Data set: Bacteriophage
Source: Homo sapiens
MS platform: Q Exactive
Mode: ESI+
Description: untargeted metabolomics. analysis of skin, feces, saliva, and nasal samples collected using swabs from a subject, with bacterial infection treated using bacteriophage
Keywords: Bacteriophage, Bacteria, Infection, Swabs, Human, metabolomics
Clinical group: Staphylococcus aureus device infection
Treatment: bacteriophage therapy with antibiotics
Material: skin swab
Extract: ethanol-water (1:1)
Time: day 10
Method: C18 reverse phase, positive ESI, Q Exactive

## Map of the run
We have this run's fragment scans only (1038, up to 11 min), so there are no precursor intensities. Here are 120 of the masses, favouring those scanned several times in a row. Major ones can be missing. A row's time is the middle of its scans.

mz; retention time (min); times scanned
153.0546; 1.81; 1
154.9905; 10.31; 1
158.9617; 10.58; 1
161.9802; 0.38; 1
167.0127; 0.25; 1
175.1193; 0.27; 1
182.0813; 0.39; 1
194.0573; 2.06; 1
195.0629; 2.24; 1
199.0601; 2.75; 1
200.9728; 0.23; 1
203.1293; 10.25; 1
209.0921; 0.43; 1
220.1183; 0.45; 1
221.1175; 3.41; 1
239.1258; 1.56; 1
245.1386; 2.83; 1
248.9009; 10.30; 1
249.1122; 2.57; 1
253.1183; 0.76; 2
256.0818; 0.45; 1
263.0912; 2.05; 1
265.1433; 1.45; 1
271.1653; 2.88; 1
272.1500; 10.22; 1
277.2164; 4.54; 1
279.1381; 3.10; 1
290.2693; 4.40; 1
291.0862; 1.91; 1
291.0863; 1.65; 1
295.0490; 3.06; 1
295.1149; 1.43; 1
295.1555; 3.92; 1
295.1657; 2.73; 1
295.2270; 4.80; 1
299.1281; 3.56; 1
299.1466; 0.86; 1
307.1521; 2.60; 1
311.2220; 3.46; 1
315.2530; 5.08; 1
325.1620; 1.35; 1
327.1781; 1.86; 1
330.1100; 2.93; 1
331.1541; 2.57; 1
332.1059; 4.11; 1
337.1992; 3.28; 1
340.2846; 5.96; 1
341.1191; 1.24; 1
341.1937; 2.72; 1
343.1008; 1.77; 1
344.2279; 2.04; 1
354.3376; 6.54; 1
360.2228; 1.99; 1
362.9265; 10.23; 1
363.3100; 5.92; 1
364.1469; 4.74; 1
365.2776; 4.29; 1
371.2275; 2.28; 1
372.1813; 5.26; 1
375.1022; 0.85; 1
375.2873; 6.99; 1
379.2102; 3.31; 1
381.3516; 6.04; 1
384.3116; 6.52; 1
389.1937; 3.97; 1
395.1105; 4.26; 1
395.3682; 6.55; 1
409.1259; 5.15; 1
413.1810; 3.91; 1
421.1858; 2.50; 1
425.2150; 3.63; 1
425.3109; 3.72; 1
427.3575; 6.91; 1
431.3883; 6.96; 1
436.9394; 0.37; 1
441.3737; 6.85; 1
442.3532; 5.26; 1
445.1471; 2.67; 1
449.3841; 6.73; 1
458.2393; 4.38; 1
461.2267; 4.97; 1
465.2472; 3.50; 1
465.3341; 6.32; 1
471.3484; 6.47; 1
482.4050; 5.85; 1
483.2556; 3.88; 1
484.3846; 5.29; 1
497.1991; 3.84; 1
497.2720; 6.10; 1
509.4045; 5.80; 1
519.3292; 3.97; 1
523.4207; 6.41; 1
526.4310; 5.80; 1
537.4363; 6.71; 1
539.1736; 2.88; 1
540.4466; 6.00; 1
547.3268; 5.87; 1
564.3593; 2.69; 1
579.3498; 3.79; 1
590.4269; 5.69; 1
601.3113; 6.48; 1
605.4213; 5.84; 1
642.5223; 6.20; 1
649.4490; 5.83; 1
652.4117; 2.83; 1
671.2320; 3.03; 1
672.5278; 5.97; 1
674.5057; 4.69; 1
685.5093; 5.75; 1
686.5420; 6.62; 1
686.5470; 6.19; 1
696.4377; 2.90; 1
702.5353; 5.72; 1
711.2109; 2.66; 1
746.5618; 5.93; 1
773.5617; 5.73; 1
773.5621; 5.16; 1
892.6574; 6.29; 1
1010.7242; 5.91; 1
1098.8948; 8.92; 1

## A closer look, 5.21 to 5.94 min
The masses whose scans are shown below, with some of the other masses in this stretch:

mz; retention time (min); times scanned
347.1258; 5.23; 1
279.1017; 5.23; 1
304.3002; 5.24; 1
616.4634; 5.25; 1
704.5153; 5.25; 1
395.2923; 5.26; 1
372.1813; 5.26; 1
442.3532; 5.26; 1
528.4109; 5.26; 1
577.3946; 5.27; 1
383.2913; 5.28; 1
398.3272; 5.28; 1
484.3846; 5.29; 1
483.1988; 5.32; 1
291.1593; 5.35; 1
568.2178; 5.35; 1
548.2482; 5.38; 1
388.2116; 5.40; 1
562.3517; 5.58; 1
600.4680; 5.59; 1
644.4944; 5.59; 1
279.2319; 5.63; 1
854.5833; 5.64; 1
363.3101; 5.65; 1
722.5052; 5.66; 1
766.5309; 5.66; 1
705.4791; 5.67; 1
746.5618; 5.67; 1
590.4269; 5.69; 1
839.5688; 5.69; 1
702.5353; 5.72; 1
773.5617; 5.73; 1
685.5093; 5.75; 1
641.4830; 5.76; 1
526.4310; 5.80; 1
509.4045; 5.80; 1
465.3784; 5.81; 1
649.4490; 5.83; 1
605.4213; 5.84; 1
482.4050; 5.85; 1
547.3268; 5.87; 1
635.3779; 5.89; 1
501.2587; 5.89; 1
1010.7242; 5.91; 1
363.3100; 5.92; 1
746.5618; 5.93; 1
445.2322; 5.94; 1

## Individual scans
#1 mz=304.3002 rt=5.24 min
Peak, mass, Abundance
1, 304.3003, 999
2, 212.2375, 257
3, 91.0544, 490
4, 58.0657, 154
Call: [M]+ of C21H38N: Benzododecinium, CCCCCCCCCCCC[N+](C)(C)Cc1ccccc1, or an isomer much like it. Estimated probability 0.97.
Peaks: 58.0657 = C3H8N+; 91.0544 = C7H7+; 212.2375 = C14H30N+ (loss of C7H8); 304.3003 = precursor

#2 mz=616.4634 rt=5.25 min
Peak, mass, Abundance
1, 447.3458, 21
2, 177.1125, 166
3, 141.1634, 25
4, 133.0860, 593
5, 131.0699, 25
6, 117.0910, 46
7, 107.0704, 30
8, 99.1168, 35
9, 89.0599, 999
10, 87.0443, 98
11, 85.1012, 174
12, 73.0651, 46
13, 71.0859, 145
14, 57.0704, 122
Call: Likely formula C30H62O11 ([M+NH4]+, ion C30H66NO11+). Estimated probability 0.98.
Chance of each structure for C30H62O11 [M+NH4]+: CCCCCCCCCCOCCOCCOCCOCCOCCOCCOCCOCCOCCOCCO (0.46); something else (0.54)
Peaks: 57.0704 = C4H9+; 71.0859 = C5H11+; 73.0651 = C4H9O+; 85.1012 = C6H13+; 87.0443 = C4H7O2+; 89.0599 = C4H9O2+; 117.0910 = C6H13O2+; 133.0860 = C6H13O3+; 177.1125 = C8H17O4+

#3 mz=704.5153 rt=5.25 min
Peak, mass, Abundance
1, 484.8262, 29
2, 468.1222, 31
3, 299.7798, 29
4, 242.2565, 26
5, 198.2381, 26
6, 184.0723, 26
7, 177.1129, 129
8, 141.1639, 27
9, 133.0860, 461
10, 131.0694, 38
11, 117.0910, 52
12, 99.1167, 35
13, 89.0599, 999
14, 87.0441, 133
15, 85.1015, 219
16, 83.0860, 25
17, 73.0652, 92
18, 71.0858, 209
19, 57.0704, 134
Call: [M+NH4]+ of C34H70O13; a weak lead is CCCCCCCCCCOCCOCCOCCOCCOCCOCCOCCOCCOCCOCCOCCOCCO or something close to it. Estimated probability 0.58.
Peaks: 57.0704 = C4H9+; 71.0858 = C5H11+; 73.0652 = C4H9O+; 85.1015 = C6H13+; 87.0441 = C4H7O2+; 89.0599 = C4H9O2+; 117.0910 = C6H13O2+; 133.0860 = C6H13O3+; 177.1129 = C8H17O4+

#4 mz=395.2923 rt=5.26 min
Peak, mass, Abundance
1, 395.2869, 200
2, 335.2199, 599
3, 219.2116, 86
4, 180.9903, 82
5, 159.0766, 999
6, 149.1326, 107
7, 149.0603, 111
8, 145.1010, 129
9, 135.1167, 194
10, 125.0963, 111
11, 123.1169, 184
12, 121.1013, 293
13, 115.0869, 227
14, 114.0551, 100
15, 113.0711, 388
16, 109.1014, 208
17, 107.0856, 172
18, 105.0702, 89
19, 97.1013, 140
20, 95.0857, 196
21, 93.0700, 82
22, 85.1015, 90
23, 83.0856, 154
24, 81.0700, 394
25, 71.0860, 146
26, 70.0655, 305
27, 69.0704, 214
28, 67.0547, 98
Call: Tentative composition C22H39N2O4+. This ion alone may not settle the call. Estimated probability 0.51.
Peaks: 67.0547 = C5H7+; 69.0704 = C5H9+; 70.0655 = C4H8N+; 71.0860 = C5H11+; 81.0700 = C6H9+; 83.0856 = C6H11+; 85.1015 = C6H13+; 93.0700 = C7H9+; 95.0857 = C7H11+; 97.1013 = C7H13+; 105.0702 = C8H9+; 107.0856 = C8H11+; 109.1014 = C8H13+; 113.0711 = C5H9N2O+; 114.0551 = C5H8NO2+; 115.0869 = C5H11N2O+; 121.1013 = C9H13+; 123.1169 = C9H15+; 125.0963 = C8H13O+; 135.1167 = C10H15+; 145.1010 = C11H13+; 149.0603 = C9H9O2+; 149.1326 = C11H17+; 159.0766 = C6H11N2O3+; 219.2116 = C16H27+; 395.2869 = precursor

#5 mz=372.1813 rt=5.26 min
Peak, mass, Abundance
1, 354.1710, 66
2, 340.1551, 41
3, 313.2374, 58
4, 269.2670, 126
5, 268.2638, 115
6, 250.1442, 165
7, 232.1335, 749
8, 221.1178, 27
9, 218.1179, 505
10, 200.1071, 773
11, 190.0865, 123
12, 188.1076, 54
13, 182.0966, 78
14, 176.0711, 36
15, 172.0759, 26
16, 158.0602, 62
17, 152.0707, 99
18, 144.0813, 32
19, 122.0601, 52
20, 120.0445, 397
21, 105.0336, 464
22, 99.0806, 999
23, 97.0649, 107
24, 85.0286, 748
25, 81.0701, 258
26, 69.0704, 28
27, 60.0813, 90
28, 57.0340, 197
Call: Composition C21H26NO5+; not identified further. Estimated probability 0.98.
Peaks: 57.0340 = C3H5O+; 60.0813 = C3H10N+; 81.0701 = C6H9+; 85.0286 = C4H5O2+; 97.0649 = C6H9O+; 99.0806 = C6H11O+; 105.0336 = C7H5O+; 120.0445 = C7H6NO+; 122.0601 = C7H8NO+; 152.0707 = C8H10NO2+; 158.0602 = C10H8NO+; 182.0966 = C13H12N+; 188.1076 = C12H14NO+; 190.0865 = C11H12NO2+; 200.1071 = C13H14NO+; 218.1179 = C13H16NO2+; 232.1335 = C14H18NO2+; 250.1442 = C14H20NO3+; 340.1551 = C20H22NO4+ (loss of CH4O); 354.1710 = C21H24NO4+ (loss of H2O)

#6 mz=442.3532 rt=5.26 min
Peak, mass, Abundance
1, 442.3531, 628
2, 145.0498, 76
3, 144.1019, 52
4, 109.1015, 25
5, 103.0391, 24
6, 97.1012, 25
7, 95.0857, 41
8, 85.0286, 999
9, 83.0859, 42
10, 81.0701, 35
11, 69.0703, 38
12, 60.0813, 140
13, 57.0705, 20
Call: Level 3: CAR 18:1;O | C25H47NO5 | [M+H]+.
Peaks: 60.0813 = C3H10N+; 83.0859 = C6H11+; 85.0286 = C4H5O2+; 95.0857 = C7H11+; 144.1019 = C7H14NO2+; 145.0498 = C6H9O4+; 442.3531 = precursor

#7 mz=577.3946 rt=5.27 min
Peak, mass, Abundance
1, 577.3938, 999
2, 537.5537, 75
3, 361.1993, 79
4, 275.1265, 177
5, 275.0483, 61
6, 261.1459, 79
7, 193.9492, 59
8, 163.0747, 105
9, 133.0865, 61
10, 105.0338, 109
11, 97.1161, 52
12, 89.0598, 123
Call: Likely formula C28H58O10 ([M+Na]+, ion C28H58NaO10+). Estimated probability 0.87. Class: Organooxygen compounds. This ion alone may not settle the call.
Peaks: 89.0598 = C4H9O2+; 105.0338 = C7H5O+; 133.0865 = C6H13O3+; 163.0747 = C10H11O2+; 577.3938 = precursor

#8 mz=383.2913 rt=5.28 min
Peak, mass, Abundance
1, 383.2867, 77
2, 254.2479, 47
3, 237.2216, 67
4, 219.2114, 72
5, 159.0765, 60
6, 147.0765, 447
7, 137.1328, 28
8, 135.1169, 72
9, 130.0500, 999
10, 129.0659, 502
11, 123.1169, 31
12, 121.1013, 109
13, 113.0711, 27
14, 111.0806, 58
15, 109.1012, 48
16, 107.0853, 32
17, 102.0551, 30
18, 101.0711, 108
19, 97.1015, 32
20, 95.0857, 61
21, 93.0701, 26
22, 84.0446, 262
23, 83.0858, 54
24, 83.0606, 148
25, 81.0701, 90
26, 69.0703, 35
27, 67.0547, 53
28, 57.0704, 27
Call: A weak lead: FA 16:1 amide of glutamine, C21H38N2O4, [M+H]+. Estimated probability 0.58.
Peaks: 67.0547 = C5H7+; 81.0701 = C6H9+; 83.0606 = C4H7N2+; 83.0858 = C6H11+; 84.0446 = C4H6NO+; 95.0857 = C7H11+; 101.0711 = C4H9N2O+; 109.1012 = C8H13+; 111.0806 = C7H11O+; 121.1013 = C9H13+; 129.0659 = C5H9N2O2+; 130.0500 = C5H8NO3+; 135.1169 = C10H15+; 147.0765 = C5H11N2O3+; 159.0765 = C6H11N2O3+; 219.2114 = C16H27+; 237.2216 = C16H29O+; 254.2479 = C16H32NO+; 383.2867 = precursor

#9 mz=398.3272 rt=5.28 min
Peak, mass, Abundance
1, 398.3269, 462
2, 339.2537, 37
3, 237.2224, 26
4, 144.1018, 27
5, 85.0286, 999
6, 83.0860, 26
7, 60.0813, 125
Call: Composition C23H44NO4+; not identified further. Estimated probability 1.00.
Peaks: 60.0813 = C3H10N+; 85.0286 = C4H5O2+; 398.3269 = precursor

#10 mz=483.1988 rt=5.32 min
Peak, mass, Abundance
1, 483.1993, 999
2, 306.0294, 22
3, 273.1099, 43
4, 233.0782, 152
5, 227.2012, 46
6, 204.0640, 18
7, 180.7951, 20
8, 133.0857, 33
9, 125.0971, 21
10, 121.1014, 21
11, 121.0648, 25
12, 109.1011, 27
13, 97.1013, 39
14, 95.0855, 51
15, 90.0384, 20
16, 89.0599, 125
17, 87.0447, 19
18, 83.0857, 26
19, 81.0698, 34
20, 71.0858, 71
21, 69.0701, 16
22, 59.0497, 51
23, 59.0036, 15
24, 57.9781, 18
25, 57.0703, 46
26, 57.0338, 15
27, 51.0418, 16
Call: Likely formula C25H32O8 ([M+Na]+, ion C25H32NaO8+). Estimated probability 0.83.
Peaks: 57.0338 = C3H5O+; 57.0703 = C4H9+; 59.0497 = C3H7O+; 69.0701 = C5H9+; 71.0858 = C5H11+; 81.0698 = C6H9+; 83.0857 = C6H11+; 87.0447 = C4H7O2+; 89.0599 = C4H9O2+; 95.0855 = C7H11+; 97.1013 = C7H13+; 109.1011 = C8H13+; 121.0648 = C8H9O+; 121.1014 = C9H13+; 125.0971 = C8H13O+; 133.0857 = C6H13O3+; 227.2012 = C14H27O2+; 233.0782 = C11H14NaO4+; 273.1099 = C14H18NaO4+; 483.1993 = precursor

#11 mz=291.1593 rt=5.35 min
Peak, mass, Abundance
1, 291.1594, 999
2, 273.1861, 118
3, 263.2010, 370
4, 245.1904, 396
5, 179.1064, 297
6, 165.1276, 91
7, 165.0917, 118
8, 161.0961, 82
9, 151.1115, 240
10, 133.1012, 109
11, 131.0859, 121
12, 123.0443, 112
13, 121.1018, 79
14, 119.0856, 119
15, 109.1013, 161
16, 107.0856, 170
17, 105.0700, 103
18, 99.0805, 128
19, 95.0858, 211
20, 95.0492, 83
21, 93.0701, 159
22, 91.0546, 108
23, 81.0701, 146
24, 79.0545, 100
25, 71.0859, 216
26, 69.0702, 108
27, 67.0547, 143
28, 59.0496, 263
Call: Tentative composition C17H23O4+. Estimated probability 0.63.
Peaks: 59.0496 = C3H7O+; 67.0547 = C5H7+; 69.0702 = C5H9+; 71.0859 = C5H11+; 79.0545 = C6H7+; 81.0701 = C6H9+; 91.0546 = C7H7+; 93.0701 = C7H9+; 95.0492 = C6H7O+; 95.0858 = C7H11+; 99.0805 = C6H11O+; 105.0700 = C8H9+; 107.0856 = C8H11+; 109.1013 = C8H13+; 119.0856 = C9H11+; 121.1018 = C9H13+; 123.0443 = C7H7O2+; 131.0859 = C10H11+; 133.1012 = C10H13+; 151.1115 = C10H15O+; 161.0961 = C11H13O+; 165.0917 = C10H13O2+; 165.1276 = C11H17O+; 179.1064 = C11H15O2+; 291.1594 = precursor

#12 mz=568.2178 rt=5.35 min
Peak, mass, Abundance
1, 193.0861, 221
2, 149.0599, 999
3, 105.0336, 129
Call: Likely formula C30H30O10 ([M+NH4]+, ion C30H34NO10+). Estimated probability 0.99.
Chance of each structure for C30H30O10 [M+NH4]+: O=C(OCCOCCOC(=O)c1ccccc1C(=O)OCCOCCOC(=O)c1ccccc1)c1ccccc1 (in silico) (0.19); something else (0.81)
Peaks: 105.0336 = C7H5O+; 149.0599 = C9H9O2+; 193.0861 = C11H13O3+

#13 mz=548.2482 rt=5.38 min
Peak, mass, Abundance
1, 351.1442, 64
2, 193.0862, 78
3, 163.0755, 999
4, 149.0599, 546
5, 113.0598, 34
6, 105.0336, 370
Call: Likely formula C28H34O10 ([M+NH4]+, ion C28H38NO10+). Estimated probability 0.97.
Peaks: 105.0336 = C7H5O+; 149.0599 = C9H9O2+; 163.0755 = C10H11O2+; 193.0862 = C11H13O3+; 351.1442 = C18H23O7+

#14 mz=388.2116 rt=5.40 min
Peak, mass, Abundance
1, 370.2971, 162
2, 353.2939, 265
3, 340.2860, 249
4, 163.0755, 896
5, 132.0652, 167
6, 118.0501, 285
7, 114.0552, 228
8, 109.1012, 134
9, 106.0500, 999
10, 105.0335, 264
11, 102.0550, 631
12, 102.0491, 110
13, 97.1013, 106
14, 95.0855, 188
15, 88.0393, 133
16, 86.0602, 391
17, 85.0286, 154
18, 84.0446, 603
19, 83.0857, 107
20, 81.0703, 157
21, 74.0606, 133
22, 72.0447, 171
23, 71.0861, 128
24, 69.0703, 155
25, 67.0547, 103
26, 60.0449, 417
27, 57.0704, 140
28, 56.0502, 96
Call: Tentative composition C22H30NO5+. Estimated probability 0.79.
Peaks: 56.0502 = C3H6N+; 57.0704 = C4H9+; 60.0449 = C2H6NO+; 67.0547 = C5H7+; 69.0703 = C5H9+; 71.0861 = C5H11+; 72.0447 = C3H6NO+; 74.0606 = C3H8NO+; 81.0703 = C6H9+; 83.0857 = C6H11+; 84.0446 = C4H6NO+; 85.0286 = C4H5O2+; 86.0602 = C4H8NO+; 88.0393 = C3H6NO2+; 95.0855 = C7H11+; 97.1013 = C7H13+; 102.0550 = C4H8NO2+; 105.0335 = C7H5O+; 106.0500 = C3H8NO3+; 109.1012 = C8H13+; 114.0552 = C5H8NO2+; 118.0501 = C4H8NO3+; 132.0652 = C5H10NO3+; 163.0755 = C10H11O2+

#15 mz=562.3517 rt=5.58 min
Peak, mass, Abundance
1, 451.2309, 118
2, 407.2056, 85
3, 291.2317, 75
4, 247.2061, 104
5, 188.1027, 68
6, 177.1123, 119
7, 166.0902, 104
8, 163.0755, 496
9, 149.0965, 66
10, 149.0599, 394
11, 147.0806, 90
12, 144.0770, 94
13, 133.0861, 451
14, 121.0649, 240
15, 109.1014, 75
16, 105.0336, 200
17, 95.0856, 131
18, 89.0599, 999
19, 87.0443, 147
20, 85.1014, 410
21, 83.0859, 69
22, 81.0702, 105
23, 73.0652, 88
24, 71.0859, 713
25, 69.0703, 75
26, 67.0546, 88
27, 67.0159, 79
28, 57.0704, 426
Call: By mass alone: 149.0965 C10H13O+, 144.0770 C5H10N3O2+, 133.0861 C6H13O3+, 121.0649 C8H9O+, 109.1014 C8H13+, 95.0856 C7H11+, 89.0599 C4H9O2+, 87.0443 C4H7O2+, 85.1014 C6H13+, 83.0859 C6H11+, 81.0702 C6H9+, 73.0652 C4H9O+, 71.0859 C5H11+, 69.0703 C5H9+, 67.0546 C5H7+, 57.0704 C4H9+. Commonly read as 133.0861 (polyethylene glycol unit), 89.0599 (polyethylene glycol unit), though other structures fit. Formula: undetermined. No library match.

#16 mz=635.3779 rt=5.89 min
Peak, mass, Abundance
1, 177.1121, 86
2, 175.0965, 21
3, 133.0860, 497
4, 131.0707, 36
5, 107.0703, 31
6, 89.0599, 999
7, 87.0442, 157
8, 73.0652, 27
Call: By mass alone: 133.0860 C6H13O3+, 89.0599 C4H9O2+, 87.0442 C4H7O2+. Commonly read as 133.0860 (polyethylene glycol unit), 89.0599 (polyethylene glycol unit), though other structures fit. Tentative formulas, best first: C35H55O10+ 0.22. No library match.

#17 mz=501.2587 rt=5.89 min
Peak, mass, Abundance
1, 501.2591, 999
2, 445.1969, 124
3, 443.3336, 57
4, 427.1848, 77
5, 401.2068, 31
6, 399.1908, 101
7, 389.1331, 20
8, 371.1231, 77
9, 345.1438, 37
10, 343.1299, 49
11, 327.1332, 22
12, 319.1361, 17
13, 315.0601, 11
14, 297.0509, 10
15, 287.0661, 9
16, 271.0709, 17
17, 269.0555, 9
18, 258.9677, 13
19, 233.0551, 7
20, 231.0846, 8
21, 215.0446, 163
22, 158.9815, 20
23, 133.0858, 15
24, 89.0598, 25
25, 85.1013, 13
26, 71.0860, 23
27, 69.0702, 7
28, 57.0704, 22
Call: Losses from the precursor: C4H8 to 445.1969. By mass alone: 133.0858 C6H13O3+, 89.0598 C4H9O2+, 85.1013 C6H13+, 71.0860 C5H11+, 57.0704 C4H9+. Commonly read as 89.0598 (polyethylene glycol unit), though other structures fit. Tentative formulas, best first: C23H43NaO8P+ 0.17. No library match.

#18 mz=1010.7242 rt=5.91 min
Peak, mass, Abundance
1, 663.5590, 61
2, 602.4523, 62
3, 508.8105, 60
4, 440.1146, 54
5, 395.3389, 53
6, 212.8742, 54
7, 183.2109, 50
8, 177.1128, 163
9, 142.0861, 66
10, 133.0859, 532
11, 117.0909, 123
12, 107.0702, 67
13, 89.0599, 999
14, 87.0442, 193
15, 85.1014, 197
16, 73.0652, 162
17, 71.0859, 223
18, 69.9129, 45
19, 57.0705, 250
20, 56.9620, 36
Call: Likely formula C49H100O19 ([M+NH4]+, ion C49H104NO19+). Estimated probability 0.82.
Chance of each structure for C49H100O19 [M+NH4]+: CCCCCCCCCCCCCOCCOCCOCCOCCOCCOCCOCCOCCOCCOCCOCCOCCOCCOCCOCCOCCOCCOCCO (0.18); CC(C)CCCCCCCCCCOCCOCCOCCOCCOCCOCCOCCOCCOCCOCCOCCOCCOCCOCCOCCOCCOCCOCCO (0.05); something else (0.77)
Peaks: 57.0705 = C4H9+; 71.0859 = C5H11+; 73.0652 = C4H9O+; 85.1014 = C6H13+; 87.0442 = C4H7O2+; 89.0599 = C4H9O2+; 107.0702 = C4H11O3+; 117.0909 = C6H13O2+; 133.0859 = C6H13O3+; 177.1128 = C8H17O4+; 183.2109 = C13H27+

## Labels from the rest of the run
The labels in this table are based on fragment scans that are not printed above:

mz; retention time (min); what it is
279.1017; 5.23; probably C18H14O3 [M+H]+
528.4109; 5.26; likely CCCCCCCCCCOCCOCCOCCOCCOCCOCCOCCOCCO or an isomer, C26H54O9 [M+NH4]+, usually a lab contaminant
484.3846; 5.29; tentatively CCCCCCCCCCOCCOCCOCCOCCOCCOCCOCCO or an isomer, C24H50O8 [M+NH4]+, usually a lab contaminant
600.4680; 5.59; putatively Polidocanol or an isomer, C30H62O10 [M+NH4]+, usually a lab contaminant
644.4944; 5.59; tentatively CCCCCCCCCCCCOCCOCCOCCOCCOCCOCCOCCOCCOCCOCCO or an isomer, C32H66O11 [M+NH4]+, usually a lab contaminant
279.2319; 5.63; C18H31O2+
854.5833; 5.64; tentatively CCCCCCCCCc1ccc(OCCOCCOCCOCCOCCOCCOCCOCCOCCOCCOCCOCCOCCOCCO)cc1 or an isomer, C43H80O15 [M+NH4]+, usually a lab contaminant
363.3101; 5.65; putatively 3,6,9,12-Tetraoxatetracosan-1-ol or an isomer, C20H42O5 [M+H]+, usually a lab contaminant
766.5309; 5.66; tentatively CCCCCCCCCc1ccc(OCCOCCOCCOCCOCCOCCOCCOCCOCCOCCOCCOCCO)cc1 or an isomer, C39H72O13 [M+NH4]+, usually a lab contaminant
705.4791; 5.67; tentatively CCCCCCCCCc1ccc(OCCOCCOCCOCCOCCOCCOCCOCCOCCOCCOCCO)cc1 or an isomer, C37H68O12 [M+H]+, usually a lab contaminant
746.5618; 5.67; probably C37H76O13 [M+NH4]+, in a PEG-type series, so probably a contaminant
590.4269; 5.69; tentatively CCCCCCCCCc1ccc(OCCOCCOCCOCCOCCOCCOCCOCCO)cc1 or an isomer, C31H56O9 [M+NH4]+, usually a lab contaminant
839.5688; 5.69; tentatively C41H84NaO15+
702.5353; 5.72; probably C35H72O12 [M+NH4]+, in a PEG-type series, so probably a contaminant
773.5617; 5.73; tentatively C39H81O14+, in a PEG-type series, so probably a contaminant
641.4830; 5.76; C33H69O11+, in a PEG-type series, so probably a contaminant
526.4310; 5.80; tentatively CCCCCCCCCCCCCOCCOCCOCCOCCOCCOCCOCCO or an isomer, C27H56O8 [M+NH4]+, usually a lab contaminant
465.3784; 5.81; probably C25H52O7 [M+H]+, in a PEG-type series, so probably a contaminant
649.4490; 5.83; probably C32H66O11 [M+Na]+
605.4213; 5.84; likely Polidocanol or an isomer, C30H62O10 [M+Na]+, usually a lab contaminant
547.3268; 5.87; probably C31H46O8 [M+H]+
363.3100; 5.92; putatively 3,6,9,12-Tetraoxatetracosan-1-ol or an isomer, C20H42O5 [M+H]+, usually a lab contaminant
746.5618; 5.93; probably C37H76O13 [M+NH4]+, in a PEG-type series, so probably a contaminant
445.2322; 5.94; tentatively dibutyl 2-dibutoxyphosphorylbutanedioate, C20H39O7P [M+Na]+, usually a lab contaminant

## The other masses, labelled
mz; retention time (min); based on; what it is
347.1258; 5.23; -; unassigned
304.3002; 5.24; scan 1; Benzododecinium or an isomer, C21H38N [M]+, usually a lab contaminant
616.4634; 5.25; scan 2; probably C30H62O11 [M+NH4]+
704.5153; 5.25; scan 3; tentatively CCCCCCCCCCOCCOCCOCCOCCOCCOCCOCCOCCOCCOCCOCCOCCO or an isomer, C34H70O13 [M+NH4]+, usually a lab contaminant
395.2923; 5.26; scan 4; tentatively C22H39N2O4+
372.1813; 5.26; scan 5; C21H26NO5+
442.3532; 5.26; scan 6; CAR 18:1;O, C25H47NO5 [M+H]+
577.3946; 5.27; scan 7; probably C28H58O10 [M+Na]+
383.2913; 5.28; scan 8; tentatively FA 16:1 amide of glutamine, C21H38N2O4 [M+H]+
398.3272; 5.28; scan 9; C23H44NO4+
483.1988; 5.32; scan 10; probably C25H32O8 [M+Na]+
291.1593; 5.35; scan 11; tentatively C17H23O4+
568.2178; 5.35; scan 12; probably C30H30O10 [M+NH4]+
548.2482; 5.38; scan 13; probably C28H34O10 [M+NH4]+
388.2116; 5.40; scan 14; tentatively C22H30NO5+
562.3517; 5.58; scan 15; unassigned
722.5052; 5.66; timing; probably [M+NH4]+ of the molecule that gives 705.4791 (C37H68O12), usually a lab contaminant
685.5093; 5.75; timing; probably [M+H]+ of the molecule that gives 702.5353 (C35H72O12), in a PEG-type series, so probably a contaminant
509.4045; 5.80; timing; probably [M+H]+ of the molecule that gives 526.4310 (tentatively CCCCCCCCCCCCCOCCOCCOCCOCCOCCOCCOCCO or an isomer), usually a lab contaminant
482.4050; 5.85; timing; probably [M+NH4]+ of the molecule that gives 465.3784 (C25H52O7), in a PEG-type series, so probably a contaminant
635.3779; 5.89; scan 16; unassigned
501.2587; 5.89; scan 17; unassigned
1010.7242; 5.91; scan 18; probably C49H100O19 [M+NH4]+

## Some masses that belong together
- At 5.67 min, 2 masses probably come from one molecule, tentatively CCCCCCCCCc1ccc(OCCOCCOCCOCCOCCOCCOCCOCCOCCOCCOCCO)cc1 or an isomer (C37H68O12), usually a lab contaminant: 705.4791 [M+H]+ and 722.5052 [M+NH4]+.
- At 5.72 min, 2 masses probably come from one molecule, C35H72O12, in a PEG-type series, so probably a contaminant: 702.5353 [M+NH4]+ and 685.5093 [M+H]+.
- At 5.80 min, 2 masses probably come from one molecule, tentatively CCCCCCCCCCCCCOCCOCCOCCOCCOCCOCCOCCO or an isomer (C27H56O8), usually a lab contaminant: 526.4310 [M+NH4]+ and 509.4045 [M+H]+.
- At 5.81 min, 2 masses probably come from one molecule, C25H52O7, in a PEG-type series, so probably a contaminant: 465.3784 [M+H]+ and 482.4050 [M+NH4]+.